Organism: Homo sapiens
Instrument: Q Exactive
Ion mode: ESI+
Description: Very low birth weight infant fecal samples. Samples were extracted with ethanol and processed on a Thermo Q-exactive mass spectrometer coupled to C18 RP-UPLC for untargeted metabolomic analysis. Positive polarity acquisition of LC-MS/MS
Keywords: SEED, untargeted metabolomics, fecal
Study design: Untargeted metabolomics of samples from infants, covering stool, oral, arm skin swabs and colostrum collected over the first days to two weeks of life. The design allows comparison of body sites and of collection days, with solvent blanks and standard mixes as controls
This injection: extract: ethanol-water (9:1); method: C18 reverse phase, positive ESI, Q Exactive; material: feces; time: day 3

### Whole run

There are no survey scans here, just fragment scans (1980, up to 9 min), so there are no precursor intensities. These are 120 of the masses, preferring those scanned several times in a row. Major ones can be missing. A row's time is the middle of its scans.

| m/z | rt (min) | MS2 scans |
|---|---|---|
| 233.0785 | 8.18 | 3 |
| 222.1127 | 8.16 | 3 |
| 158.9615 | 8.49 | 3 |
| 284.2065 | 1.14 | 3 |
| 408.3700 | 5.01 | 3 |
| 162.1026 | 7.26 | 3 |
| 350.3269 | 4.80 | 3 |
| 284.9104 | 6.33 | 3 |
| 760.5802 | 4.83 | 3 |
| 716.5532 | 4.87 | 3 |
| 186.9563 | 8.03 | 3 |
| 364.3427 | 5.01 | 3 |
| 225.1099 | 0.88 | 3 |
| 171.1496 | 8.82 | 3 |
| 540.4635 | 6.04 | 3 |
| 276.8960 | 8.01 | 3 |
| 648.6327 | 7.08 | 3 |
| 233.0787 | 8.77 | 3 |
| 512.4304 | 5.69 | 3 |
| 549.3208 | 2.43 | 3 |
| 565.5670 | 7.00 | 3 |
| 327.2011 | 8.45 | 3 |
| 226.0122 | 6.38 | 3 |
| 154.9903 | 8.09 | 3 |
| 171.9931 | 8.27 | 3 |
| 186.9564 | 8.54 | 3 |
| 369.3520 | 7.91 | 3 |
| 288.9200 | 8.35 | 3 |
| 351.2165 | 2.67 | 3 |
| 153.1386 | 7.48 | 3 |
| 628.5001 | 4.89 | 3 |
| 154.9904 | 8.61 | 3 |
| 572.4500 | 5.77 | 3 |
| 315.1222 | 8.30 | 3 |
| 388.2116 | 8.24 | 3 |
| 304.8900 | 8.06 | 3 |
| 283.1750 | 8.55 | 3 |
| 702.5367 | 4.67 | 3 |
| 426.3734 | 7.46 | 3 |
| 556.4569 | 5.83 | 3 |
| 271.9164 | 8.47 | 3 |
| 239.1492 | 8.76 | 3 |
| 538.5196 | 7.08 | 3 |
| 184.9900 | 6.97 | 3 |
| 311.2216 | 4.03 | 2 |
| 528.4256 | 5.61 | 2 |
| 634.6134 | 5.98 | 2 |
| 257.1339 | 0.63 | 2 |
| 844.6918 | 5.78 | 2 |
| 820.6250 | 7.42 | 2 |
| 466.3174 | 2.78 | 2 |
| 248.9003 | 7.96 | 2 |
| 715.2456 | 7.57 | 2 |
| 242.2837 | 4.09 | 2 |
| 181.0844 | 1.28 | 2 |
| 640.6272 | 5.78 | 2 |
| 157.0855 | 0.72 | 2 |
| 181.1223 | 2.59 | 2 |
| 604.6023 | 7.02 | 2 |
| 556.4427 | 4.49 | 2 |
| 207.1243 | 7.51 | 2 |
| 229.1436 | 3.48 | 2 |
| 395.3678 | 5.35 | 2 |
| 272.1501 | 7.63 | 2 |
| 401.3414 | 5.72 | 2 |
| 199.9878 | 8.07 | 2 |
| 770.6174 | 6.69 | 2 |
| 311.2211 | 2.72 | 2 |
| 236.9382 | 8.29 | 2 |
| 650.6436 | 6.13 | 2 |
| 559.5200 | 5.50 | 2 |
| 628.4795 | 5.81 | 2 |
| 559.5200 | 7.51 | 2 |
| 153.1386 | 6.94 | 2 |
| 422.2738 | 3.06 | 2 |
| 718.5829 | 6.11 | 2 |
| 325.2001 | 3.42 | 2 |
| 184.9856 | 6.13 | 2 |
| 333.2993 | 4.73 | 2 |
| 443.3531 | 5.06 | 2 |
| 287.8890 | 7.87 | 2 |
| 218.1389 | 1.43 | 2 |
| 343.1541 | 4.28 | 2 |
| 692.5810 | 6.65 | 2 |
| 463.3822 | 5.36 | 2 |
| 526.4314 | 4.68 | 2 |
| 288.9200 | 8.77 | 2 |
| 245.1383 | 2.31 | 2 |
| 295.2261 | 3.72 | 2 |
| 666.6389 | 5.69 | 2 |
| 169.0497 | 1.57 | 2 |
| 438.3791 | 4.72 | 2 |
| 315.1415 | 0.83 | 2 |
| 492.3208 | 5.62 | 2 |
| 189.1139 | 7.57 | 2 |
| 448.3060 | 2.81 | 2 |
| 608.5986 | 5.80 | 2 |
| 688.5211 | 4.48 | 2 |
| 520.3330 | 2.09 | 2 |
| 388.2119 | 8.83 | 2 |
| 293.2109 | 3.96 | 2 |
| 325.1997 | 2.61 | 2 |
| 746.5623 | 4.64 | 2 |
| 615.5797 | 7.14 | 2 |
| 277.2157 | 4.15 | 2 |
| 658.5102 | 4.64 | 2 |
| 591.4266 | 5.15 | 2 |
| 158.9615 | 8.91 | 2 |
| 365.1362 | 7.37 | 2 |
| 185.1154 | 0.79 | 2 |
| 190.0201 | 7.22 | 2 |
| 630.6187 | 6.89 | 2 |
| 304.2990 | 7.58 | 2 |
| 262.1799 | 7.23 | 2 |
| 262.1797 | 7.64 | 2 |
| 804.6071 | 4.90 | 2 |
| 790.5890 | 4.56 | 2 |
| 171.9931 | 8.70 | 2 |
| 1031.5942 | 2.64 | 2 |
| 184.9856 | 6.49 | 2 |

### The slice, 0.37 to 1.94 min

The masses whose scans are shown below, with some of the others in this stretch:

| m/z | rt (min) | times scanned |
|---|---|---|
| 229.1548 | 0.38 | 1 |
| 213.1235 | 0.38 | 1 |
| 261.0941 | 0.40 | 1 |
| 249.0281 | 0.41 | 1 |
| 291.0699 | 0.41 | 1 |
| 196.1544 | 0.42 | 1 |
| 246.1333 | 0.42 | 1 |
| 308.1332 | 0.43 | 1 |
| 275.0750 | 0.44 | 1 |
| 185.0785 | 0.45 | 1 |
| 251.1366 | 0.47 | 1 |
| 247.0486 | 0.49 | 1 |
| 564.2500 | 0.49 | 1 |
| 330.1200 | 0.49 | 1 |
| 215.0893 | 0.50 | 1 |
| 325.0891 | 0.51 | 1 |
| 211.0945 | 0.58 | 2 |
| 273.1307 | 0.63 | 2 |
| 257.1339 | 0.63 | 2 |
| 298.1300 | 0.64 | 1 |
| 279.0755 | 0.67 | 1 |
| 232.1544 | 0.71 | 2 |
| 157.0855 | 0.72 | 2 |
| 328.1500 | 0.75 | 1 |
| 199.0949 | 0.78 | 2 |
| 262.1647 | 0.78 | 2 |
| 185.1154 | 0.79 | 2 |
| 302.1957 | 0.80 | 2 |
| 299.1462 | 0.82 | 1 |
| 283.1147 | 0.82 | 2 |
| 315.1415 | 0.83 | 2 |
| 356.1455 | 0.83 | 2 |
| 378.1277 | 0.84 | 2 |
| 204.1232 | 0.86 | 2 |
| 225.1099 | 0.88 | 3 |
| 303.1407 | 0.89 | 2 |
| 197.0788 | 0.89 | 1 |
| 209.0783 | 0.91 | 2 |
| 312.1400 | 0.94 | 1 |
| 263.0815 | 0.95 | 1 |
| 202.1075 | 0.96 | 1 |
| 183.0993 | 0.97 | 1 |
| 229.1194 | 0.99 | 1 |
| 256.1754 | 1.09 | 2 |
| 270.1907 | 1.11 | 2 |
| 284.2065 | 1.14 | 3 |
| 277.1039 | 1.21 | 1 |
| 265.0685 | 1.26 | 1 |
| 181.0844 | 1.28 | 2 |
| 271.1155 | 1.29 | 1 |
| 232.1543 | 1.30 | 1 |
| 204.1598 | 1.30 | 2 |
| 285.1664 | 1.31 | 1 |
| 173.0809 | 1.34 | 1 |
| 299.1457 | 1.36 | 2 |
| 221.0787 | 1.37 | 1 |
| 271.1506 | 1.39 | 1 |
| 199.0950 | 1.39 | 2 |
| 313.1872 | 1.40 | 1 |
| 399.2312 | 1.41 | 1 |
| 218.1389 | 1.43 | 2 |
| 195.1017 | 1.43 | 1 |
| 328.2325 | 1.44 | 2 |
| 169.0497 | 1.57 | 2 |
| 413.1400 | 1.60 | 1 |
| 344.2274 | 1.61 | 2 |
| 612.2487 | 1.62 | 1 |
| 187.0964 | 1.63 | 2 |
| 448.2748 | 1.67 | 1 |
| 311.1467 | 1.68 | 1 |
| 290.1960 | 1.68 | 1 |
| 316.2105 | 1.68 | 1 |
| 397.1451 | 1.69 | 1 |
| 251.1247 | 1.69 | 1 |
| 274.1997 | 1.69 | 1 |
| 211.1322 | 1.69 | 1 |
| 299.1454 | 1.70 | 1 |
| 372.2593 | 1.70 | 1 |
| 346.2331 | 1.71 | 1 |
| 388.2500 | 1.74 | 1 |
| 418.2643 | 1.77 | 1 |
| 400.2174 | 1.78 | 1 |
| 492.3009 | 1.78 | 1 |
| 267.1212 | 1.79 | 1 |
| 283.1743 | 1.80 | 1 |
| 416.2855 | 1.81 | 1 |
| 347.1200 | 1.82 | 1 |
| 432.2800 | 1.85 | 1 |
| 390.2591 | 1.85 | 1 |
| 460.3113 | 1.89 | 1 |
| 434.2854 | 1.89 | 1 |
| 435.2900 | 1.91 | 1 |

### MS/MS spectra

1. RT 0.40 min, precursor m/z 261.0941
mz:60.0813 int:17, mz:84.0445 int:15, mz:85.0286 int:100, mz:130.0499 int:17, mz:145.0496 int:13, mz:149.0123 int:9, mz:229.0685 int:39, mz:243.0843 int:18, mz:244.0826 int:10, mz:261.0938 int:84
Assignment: Ion formula probably C9H18NaO7+. This ion alone may not settle the call. Estimated probability 0.74.
Annotated peaks:
m/z 85.0286 C4H5O2+
m/z 145.0496 C6H9O4+
m/z 229.0685 C8H14NaO6+ (CH4O lost)
m/z 243.0843 C9H16NaO6+ (H2O lost)
m/z 261.0938 C9H18NaO7+ (precursor)

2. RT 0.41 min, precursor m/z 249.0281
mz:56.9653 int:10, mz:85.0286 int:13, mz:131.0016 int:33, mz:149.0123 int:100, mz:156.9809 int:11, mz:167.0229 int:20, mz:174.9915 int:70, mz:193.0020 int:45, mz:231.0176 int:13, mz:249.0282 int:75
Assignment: Reads as metal adduct ion. Estimated probability 0.68.

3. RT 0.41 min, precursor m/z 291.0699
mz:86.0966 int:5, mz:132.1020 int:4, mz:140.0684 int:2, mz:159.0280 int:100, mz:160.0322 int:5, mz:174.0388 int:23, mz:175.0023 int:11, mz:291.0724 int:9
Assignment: Likely Inosine, O=c1nc[nH]c2c1ncn2C1OC(CO)C(O)C1O (C10H12N4O5, [M+Na]+). Estimated probability 0.80. Likely class: Purine nucleosides.
Possible structures for C10H12N4O5 [M+Na]+ (probability):
Inosine, O=c1nc[nH]c2c1ncn2C1OC(CO)C(O)C1O (0.80)
something else (0.20)
Annotated peaks:
m/z 159.0280 C5H4N4NaO+
m/z 174.0388 C6H8NO5+
m/z 291.0724 C10H12N4NaO5+ (precursor)

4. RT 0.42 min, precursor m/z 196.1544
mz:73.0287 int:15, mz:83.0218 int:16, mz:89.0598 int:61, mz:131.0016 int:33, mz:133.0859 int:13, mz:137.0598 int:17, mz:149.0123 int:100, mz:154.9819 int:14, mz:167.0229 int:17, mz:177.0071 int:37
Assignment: Composition C8H22NO4+; not identified further. Much of the strong signal is not assigned to this ion.

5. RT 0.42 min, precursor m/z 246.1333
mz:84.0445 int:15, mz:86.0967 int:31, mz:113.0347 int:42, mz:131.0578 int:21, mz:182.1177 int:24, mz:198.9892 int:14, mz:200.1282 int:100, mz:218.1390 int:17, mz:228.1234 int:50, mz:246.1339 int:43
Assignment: Likely formula C11H19NO5 ([M+H]+, ion C11H20NO5+). Estimated probability 0.86. Likely class: Carboxylic acids and derivatives.
Annotated peaks:
m/z 84.0445 C4H6NO+
m/z 86.0967 C5H12N+
m/z 182.1177 C10H16NO2+ (CH2O2 + H2O lost)
m/z 200.1282 C10H18NO3+ (CH2O2 lost)
m/z 218.1390 C10H20NO4+ (CO lost)
m/z 228.1234 C11H18NO4+ (H2O lost)
m/z 246.1339 C11H20NO5+ (precursor)

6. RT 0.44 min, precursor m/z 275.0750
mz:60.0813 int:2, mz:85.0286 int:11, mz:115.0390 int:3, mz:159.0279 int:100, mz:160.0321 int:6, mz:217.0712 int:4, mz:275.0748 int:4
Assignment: Tentatively Deoxyinosine, O=c1[nH]cnc2c1ncn2C1CC(O)C(CO)O1 (C10H12N4O4, [M+Na]+). Estimated probability 0.57.
Possible structures for C10H12N4O4 [M+Na]+ (probability):
Deoxyinosine, O=c1[nH]cnc2c1ncn2C1CC(O)C(CO)O1 (0.57)
something else (0.43)
Annotated peaks:
m/z 85.0286 C4H5O2+
m/z 159.0279 C5H4N4NaO+
m/z 275.0748 C10H12N4NaO4+ (precursor)

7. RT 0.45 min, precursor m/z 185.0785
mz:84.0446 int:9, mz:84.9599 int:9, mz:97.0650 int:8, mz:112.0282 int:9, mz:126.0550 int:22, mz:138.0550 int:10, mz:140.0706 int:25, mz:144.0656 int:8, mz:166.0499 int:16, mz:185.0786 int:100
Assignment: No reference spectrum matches. Formula: undetermined. Low-mass fragments fit 144.0656 C6H10NO3+.

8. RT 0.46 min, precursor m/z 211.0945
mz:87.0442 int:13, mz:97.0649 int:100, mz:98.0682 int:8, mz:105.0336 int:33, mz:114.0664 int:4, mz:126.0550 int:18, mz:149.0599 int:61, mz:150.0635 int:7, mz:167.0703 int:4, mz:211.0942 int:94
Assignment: Likely formula C9H16O4 ([M+Na]+, ion C9H16NaO4+). This ion alone may not settle the call. Estimated probability 0.81.
Annotated peaks:
m/z 87.0442 C4H7O2+
m/z 97.0649 C6H9O+
m/z 105.0336 C7H5O+
m/z 211.0942 C9H16NaO4+ (precursor)

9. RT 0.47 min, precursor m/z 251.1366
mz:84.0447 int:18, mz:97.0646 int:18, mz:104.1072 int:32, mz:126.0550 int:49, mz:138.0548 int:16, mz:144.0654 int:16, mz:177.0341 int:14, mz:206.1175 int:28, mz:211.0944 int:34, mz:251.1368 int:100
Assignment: Likely formula C11H20N2O3 ([M+Na]+, ion C11H20N2NaO3+). This ion alone may not settle the call. Estimated probability 0.72.
Annotated peaks:
m/z 84.0447 C4H6NO+
m/z 97.0646 C6H9O+
m/z 104.1072 C5H14NO+
m/z 126.0550 C6H8NO2+
m/z 138.0548 C7H8NO2+
m/z 144.0654 C6H10NO3+
m/z 251.1368 C11H20N2NaO3+ (precursor)

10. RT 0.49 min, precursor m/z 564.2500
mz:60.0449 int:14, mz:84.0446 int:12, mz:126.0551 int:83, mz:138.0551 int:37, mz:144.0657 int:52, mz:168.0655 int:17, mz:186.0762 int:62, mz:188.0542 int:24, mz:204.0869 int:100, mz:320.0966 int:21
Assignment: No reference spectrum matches. Formula: undetermined. Low-mass fragments fit 144.0657 C6H10NO3+, 84.0446 C4H6NO+, 60.0449 C2H6NO+.

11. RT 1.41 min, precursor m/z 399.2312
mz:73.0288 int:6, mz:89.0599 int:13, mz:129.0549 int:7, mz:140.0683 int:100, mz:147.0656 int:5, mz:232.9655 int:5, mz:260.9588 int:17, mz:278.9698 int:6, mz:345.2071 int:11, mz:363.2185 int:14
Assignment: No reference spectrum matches. Formula: undetermined. Low-mass fragments fit 89.0599 C4H9O2+, 73.0288 C3H5O2+.

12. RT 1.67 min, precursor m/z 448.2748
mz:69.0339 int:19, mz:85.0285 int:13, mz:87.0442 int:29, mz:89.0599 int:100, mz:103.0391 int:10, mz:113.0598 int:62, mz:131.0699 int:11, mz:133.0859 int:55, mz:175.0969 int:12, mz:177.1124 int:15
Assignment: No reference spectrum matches. Ranked ion formulas (unconfirmed): C22H42NO6S+, score 0.09. Low-mass fragments fit 103.0391 C4H7O3+, 89.0599 C4H9O2+, 87.0442 C4H7O2+, 85.0285 C4H5O2+.

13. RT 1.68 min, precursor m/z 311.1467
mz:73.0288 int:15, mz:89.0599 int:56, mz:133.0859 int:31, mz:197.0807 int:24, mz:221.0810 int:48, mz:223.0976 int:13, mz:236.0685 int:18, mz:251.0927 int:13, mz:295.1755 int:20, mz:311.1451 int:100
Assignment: Ion formula probably C14H24NaO6+. A better scan would help confirm this. Estimated probability 0.61.
Annotated peaks:
m/z 73.0288 C3H5O2+
m/z 89.0599 C4H9O2+
m/z 133.0859 C6H13O3+
m/z 197.0807 C10H13O4+
m/z 223.0976 C12H15O4+
m/z 311.1451 C14H24NaO6+ (precursor)

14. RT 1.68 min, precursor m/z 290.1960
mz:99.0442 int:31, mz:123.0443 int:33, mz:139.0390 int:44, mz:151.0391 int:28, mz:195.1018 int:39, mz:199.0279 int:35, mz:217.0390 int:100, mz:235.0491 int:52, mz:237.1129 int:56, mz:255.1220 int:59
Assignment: Ion formula probably C14H28NO5+. A better scan would help confirm this. Estimated probability 0.72.
Annotated peaks:
m/z 99.0442 C5H7O2+
m/z 123.0443 C7H7O2+
m/z 139.0390 C7H7O3+
m/z 151.0391 C8H7O3+
m/z 195.1018 C11H15O3+

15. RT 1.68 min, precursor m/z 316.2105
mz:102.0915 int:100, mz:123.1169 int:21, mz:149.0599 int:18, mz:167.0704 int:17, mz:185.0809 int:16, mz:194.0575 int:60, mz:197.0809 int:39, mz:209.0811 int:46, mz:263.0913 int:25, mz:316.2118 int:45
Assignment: Composition C16H30NO5+; not identified further. A better scan would help confirm this. Much of the strong signal is not assigned to this ion.

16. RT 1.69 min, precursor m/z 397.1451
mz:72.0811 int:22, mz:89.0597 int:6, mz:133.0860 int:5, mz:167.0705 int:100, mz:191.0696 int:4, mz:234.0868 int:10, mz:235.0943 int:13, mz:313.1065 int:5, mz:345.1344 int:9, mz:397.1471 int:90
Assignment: Tentatively Dihydrosyringin, COc1cc(CCCO)cc(OC)c1OC1OC(CO)C(O)C(O)C1O or a related isomer (C17H26O9, [M+Na]+). Estimated probability 0.51.
Possible structures for C17H26O9 [M+Na]+ (probability):
Dihydrosyringin, COc1cc(CCCO)cc(OC)c1OC1OC(CO)C(O)C(O)C1O (0.41)
something else (0.59)
Annotated peaks:
m/z 89.0597 C4H9O2+
m/z 133.0860 C6H13O3+
m/z 167.0705 C9H11O3+
m/z 191.0696 C11H11O3+
m/z 234.0868 C11H15NaO4+•
m/z 235.0943 C11H16NaO4+
m/z 397.1471 C17H26NaO9+ (precursor)

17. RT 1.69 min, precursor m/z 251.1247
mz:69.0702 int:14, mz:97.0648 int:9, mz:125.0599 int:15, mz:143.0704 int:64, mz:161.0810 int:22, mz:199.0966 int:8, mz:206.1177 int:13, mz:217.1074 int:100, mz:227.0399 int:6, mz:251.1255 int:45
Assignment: Ion formula probably C12H20NaO4+. Estimated probability 0.59.
Annotated peaks:
m/z 69.0702 C5H9+
m/z 97.0648 C6H9O+
m/z 125.0599 C7H9O2+
m/z 143.0704 C7H11O3+
m/z 161.0810 C7H13O4+ (C5H7Na lost)
m/z 199.0966 C10H15O4+ (C2H5Na lost)
m/z 251.1255 C12H20NaO4+ (precursor)

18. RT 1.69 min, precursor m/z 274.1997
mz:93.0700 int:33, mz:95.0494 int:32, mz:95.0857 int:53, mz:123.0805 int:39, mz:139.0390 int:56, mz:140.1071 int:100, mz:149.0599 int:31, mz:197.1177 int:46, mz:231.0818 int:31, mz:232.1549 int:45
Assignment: Ion formula probably C14H28NO4+. A better scan would help confirm this. Estimated probability 0.88.
Annotated peaks:
m/z 93.0700 C7H9+
m/z 95.0494 C6H7O+
m/z 95.0857 C7H11+
m/z 123.0805 C8H11O+
m/z 139.0390 C7H7O3+
m/z 149.0599 C9H9O2+
m/z 197.1177 C11H17O3+
m/z 232.1549 C11H22NO4+ (C3H6 lost)

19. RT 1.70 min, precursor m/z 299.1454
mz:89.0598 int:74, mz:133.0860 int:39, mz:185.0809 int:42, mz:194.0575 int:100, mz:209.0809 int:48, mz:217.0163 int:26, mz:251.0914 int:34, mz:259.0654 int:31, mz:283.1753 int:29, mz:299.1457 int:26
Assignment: Ion formula probably C13H24NaO6+. A better scan would help confirm this.

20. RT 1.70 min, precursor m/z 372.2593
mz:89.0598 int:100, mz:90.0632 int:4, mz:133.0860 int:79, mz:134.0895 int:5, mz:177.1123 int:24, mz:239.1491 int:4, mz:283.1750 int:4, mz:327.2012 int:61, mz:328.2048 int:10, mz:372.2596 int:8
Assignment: Likely formula C16H34O8 ([M+NH4]+, ion C16H38NO8+). Estimated probability 0.87. Likely class: Organooxygen compounds.
Annotated peaks:
m/z 89.0598 C4H9O2+
m/z 133.0860 C6H13O3+
m/z 177.1123 C8H17O4+
m/z 239.1491 C10H23O6+
m/z 283.1750 C12H27O7+ (C4H11NO lost)
m/z 327.2012 C14H31O8+ (C2H7N lost)
m/z 372.2596 C16H38NO8+ (precursor)

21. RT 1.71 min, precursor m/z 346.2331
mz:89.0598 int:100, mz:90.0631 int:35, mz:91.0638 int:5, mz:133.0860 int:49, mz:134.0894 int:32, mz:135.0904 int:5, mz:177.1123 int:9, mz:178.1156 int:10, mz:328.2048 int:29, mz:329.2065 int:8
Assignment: Tentatively heptaethylene glycol, OCCOCCOCCOCCOCCOCCOCCO (C14H30O8, [M+NH4]+). What was isolated is the M+2 isotope of that ion. Estimated probability 0.56.

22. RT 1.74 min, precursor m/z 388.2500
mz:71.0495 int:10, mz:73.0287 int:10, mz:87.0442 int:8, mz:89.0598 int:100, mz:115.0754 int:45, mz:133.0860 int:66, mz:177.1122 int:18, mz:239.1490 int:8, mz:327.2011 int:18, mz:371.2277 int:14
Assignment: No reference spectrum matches. Ranked ion formulas (unconfirmed): C20H38NO4S+, score 0.22. Low-mass fragments fit 89.0598 C4H9O2+, 87.0442 C4H7O2+, 73.0287 C3H5O2+.

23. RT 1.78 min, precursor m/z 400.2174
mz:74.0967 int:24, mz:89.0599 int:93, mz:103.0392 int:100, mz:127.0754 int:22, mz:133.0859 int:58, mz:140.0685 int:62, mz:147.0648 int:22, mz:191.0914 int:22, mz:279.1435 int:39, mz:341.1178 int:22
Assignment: Ion formula probably C16H34NO10+. Estimated probability 0.81.
Annotated peaks:
m/z 89.0599 C4H9O2+
m/z 103.0392 C4H7O3+
m/z 127.0754 C7H11O2+
m/z 133.0859 C6H13O3+
m/z 147.0648 C6H11O4+
m/z 191.0914 C8H15O5+
m/z 279.1435 C12H23O7+

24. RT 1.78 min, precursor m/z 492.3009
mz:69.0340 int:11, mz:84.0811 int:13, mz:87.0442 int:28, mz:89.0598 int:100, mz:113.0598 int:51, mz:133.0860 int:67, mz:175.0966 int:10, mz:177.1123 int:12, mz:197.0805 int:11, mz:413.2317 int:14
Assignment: Ion formula probably C20H46NO12+. This ion alone may not settle the call. Estimated probability 0.73.
Annotated peaks:
m/z 69.0340 C4H5O+
m/z 84.0811 C5H10N+
m/z 87.0442 C4H7O2+
m/z 89.0598 C4H9O2+
m/z 113.0598 C6H9O2+
m/z 133.0860 C6H13O3+
m/z 175.0966 C8H15O4+
m/z 177.1123 C8H17O4+
m/z 197.0805 C10H13O4+

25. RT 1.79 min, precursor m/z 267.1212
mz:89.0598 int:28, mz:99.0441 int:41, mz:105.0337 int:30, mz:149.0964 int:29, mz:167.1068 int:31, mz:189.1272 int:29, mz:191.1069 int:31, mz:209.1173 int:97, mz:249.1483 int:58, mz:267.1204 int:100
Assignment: Likely formula C12H20O5 ([M+Na]+, ion C12H20NaO5+). Estimated probability 0.86.
Annotated peaks:
m/z 89.0598 C4H9O2+
m/z 99.0441 C5H7O2+
m/z 105.0337 C7H5O+
m/z 149.0964 C10H13O+
m/z 167.1068 C10H15O2+
m/z 191.1069 C12H15O2+
m/z 209.1173 C12H17O3+
m/z 267.1204 C12H20NaO5+ (precursor)

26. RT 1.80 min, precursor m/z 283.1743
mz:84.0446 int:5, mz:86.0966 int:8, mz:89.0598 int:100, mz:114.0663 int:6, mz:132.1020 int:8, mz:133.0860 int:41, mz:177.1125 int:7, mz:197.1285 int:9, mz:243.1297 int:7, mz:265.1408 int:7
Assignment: Likely Hexaethylene glycol, OCCOCCOCCOCCOCCOCCO (C12H26O7, [M+H]+). Estimated probability 0.83. Likely class: Organooxygen compounds. A better scan would help confirm this.
Possible structures for C12H26O7 [M+H]+ (probability):
Hexaethylene glycol, OCCOCCOCCOCCOCCOCCO (0.83)
something else (0.17)
Annotated peaks:
m/z 89.0598 C4H9O2+ from *CCOCCO
m/z 133.0860 C6H13O3+ from *CCOCCOCCO
m/z 177.1125 C8H17O4+ from *CCOCCOCCOCCO

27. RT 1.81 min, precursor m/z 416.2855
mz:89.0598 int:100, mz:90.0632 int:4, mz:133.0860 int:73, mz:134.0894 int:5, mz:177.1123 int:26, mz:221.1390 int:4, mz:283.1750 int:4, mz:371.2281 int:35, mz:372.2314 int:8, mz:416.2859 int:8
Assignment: Likely formula C18H38O9 ([M+NH4]+, ion C18H42NO9+). Estimated probability 0.84. Likely class: Organooxygen compounds.
Possible structures for C18H38O9 [M+NH4]+ (probability):
3,6,9,12,15,18,21,24-octaoxahexacosan-1-ol, CCOCCOCCOCCOCCOCCOCCOCCOCCO (0.41)
something else (0.59)
Annotated peaks:
m/z 89.0598 C4H9O2+
m/z 133.0860 C6H13O3+
m/z 177.1123 C8H17O4+
m/z 221.1390 C10H21O5+
m/z 283.1750 C12H27O7+
m/z 371.2281 C16H35O9+ (C2H7N lost)
m/z 416.2859 C18H42NO9+ (precursor)

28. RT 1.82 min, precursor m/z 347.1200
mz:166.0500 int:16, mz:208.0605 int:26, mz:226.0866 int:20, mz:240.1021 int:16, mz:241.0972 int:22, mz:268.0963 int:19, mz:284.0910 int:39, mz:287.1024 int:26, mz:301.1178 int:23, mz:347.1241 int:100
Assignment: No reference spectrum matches. Formula: undetermined.

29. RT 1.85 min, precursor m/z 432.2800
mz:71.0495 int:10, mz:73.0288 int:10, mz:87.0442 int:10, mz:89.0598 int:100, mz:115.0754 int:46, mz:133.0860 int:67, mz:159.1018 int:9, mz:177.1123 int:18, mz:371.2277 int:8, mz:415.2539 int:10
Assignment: Likely Nonaethylene glycol, OCCOCCOCCOCCOCCOCCOCCOCCOCCO (C18H38O10, [M+NH4]+). Estimated probability 0.84. Likely class: Organooxygen compounds.
Possible structures for C18H38O10 [M+NH4]+ (probability):
Nonaethylene glycol, OCCOCCOCCOCCOCCOCCOCCOCCOCCO (0.84)
something else (0.16)
Annotated peaks:
m/z 71.0495 C4H7O+
m/z 73.0288 C3H5O2+
m/z 87.0442 C4H7O2+
m/z 89.0598 C4H9O2+ from *CCOCCO
m/z 115.0754 C6H11O2+
m/z 133.0860 C6H13O3+ from *CCOCCOCCO
m/z 159.1018 C8H15O3+
m/z 177.1123 C8H17O4+ from *CCOCCOCCOCCO
m/z 371.2277 C16H35O9+ from *OCCOCCOCCOCCOCCOCCOCCOCCO
m/z 415.2539 C18H39O10+ (NH3 lost)

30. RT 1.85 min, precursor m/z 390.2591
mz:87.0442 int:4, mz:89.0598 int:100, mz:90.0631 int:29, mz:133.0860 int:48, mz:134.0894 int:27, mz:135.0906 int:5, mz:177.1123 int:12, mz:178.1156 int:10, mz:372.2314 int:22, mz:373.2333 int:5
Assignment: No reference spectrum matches. Ranked ion formulas (unconfirmed): C18H36N3O6+, score 0.36. Low-mass fragments fit 89.0598 C4H9O2+.

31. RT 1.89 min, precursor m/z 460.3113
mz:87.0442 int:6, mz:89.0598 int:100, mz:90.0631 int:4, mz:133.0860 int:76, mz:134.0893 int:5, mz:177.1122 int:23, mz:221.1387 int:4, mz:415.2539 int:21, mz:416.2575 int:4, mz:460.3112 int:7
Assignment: Tentatively PEG-10EO, CCOCCOCCOCCOCCOCCOCCOCCOCCOCCO (C20H42O10, [M+NH4]+). Estimated probability 0.55. Likely class: Organooxygen compounds.
Possible structures for C20H42O10 [M+NH4]+ (probability):
PEG-10EO, CCOCCOCCOCCOCCOCCOCCOCCOCCOCCO (0.55)
something else (0.45)
Annotated peaks:
m/z 87.0442 C4H7O2+
m/z 89.0598 C4H9O2+
m/z 133.0860 C6H13O3+
m/z 177.1122 C8H17O4+
m/z 415.2539 C18H39O10+ (C2H7N lost)
m/z 460.3112 C20H46NO10+ (precursor)

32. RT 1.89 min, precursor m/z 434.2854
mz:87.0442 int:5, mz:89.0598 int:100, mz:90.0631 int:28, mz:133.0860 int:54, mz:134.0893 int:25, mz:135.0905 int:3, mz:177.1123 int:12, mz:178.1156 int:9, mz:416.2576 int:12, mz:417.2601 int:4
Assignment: Ion formula probably C18H42NO10+. What was isolated is the M+2 isotope of that ion. Estimated probability 0.51.

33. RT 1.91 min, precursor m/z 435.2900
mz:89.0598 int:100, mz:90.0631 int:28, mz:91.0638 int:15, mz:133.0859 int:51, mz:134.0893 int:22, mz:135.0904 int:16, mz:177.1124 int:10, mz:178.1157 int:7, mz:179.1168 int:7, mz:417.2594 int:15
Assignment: Ion formula probably C17H43N2O10+. This ion alone may not settle the call. Estimated probability 0.58.
Annotated peaks:
m/z 89.0598 C4H9O2+
m/z 133.0859 C6H13O3+
m/z 177.1124 C8H17O4+
m/z 179.1168 C10H15N2O+

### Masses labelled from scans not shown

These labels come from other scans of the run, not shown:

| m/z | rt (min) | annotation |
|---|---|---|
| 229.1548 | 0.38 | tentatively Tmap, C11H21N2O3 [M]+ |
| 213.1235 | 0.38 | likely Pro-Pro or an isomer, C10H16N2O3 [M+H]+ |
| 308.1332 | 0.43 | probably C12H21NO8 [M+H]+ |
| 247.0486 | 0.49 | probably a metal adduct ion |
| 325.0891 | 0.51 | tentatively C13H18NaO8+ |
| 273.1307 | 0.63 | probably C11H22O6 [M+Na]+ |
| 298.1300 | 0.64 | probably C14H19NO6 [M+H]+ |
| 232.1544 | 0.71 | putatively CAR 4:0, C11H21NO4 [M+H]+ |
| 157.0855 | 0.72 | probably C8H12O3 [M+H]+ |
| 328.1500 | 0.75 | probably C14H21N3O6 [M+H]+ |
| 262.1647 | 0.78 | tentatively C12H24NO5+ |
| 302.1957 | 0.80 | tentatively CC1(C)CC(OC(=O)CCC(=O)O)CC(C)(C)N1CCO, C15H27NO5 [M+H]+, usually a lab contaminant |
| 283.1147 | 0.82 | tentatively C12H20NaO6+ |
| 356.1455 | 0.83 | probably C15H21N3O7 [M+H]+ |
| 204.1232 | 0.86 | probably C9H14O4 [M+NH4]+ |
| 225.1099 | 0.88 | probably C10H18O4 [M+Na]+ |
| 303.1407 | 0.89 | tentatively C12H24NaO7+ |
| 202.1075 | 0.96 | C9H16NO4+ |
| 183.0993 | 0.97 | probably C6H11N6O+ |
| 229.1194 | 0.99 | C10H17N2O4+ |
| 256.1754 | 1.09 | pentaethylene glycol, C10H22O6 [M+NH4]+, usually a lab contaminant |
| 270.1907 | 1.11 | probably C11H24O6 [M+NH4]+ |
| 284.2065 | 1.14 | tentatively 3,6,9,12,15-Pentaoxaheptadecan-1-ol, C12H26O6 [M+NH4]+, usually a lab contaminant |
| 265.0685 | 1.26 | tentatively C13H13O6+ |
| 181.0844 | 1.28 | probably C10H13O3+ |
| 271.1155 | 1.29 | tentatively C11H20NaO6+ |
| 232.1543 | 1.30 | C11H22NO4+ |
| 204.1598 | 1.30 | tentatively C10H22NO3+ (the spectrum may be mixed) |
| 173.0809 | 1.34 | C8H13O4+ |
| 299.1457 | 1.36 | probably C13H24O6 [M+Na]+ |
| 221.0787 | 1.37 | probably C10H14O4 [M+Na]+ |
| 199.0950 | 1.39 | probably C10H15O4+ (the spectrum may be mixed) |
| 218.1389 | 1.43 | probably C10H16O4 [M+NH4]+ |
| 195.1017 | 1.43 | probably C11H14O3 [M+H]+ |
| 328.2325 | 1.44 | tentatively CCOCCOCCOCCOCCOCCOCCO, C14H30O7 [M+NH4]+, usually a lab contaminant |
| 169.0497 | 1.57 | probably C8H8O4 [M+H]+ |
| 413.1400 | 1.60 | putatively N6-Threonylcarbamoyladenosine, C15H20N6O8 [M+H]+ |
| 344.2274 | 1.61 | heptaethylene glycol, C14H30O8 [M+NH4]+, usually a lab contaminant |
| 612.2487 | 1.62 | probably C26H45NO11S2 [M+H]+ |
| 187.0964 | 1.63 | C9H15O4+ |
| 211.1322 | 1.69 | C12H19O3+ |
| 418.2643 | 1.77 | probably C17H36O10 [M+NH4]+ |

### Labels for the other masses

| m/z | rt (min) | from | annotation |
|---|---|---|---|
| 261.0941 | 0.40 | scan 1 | tentatively C9H18NaO7+ |
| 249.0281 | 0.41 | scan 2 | probably a metal adduct ion |
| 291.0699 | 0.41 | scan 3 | likely Inosine, C10H12N4O5 [M+Na]+ |
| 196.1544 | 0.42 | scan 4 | probably C8H22NO4+ (the spectrum may be mixed) |
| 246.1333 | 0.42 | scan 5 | probably C11H19NO5 [M+H]+ |
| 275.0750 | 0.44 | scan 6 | tentatively Deoxyinosine, C10H12N4O4 [M+Na]+ |
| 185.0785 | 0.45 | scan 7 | unknown |
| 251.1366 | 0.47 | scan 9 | probably C11H20N2O3 [M+Na]+ |
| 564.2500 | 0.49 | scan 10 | unknown |
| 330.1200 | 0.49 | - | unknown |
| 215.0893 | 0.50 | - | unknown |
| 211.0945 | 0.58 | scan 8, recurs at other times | probably C9H16O4 [M+Na]+ (perhaps background, or a peak's tail) |
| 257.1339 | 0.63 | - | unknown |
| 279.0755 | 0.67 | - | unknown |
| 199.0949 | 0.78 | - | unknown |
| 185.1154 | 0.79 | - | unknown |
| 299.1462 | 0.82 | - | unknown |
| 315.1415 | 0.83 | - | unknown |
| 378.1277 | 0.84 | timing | probably [M+Na]+ of the molecule that gives 356.1455 (C15H21N3O7) |
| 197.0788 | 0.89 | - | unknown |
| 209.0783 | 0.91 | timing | probably [M+Na]+ of the molecule that gives 204.1232 (C9H14O4) |
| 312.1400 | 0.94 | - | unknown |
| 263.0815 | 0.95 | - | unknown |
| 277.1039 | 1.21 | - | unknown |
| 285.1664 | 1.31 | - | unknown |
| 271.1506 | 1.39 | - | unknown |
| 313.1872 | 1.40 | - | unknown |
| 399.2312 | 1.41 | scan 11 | unknown |
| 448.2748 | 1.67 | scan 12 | unknown |
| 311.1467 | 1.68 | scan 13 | tentatively C14H24NaO6+ |
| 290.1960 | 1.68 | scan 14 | tentatively C14H28NO5+ |
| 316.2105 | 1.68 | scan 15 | probably C16H30NO5+ (the spectrum may be mixed) |
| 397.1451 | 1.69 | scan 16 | tentatively Dihydrosyringin or an isomer, C17H26O9 [M+Na]+ |
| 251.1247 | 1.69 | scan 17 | tentatively C12H20NaO4+ |
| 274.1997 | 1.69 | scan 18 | tentatively C14H28NO4+ |
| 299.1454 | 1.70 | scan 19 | tentatively C13H24NaO6+ |
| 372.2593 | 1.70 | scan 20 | probably C16H34O8 [M+NH4]+, in a PEG-type series, so probably a contaminant |
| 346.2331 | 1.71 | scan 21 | perhaps an isotope peak of C14H34NO8+ |
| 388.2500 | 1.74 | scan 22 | unknown |
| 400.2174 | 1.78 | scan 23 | tentatively C16H34NO10+ |
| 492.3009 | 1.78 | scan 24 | tentatively C20H46NO12+ |
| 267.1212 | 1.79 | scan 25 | probably C12H20O5 [M+Na]+ |
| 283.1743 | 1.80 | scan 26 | likely Hexaethylene glycol, C12H26O7 [M+H]+, usually a lab contaminant |
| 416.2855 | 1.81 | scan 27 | probably C18H38O9 [M+NH4]+, in a PEG-type series, so probably a contaminant |
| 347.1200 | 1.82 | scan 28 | unknown |
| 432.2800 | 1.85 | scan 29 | likely Nonaethylene glycol, C18H38O10 [M+NH4]+, usually a lab contaminant |
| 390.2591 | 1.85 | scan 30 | unknown |
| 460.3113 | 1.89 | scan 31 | tentatively PEG-10EO, C20H42O10 [M+NH4]+, usually a lab contaminant |
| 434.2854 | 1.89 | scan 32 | perhaps an isotope peak of C18H42NO10+ |
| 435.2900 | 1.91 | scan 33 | tentatively C17H43N2O10+ |

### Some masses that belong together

- At 0.83 min, 2 masses probably come from one molecule, C15H21N3O7: 356.1455 [M+H]+ and 378.1277 [M+Na]+.
- At 0.86 min, 2 masses probably come from one molecule, C9H14O4: 204.1232 [M+NH4]+ and 209.0783 [M+Na]+.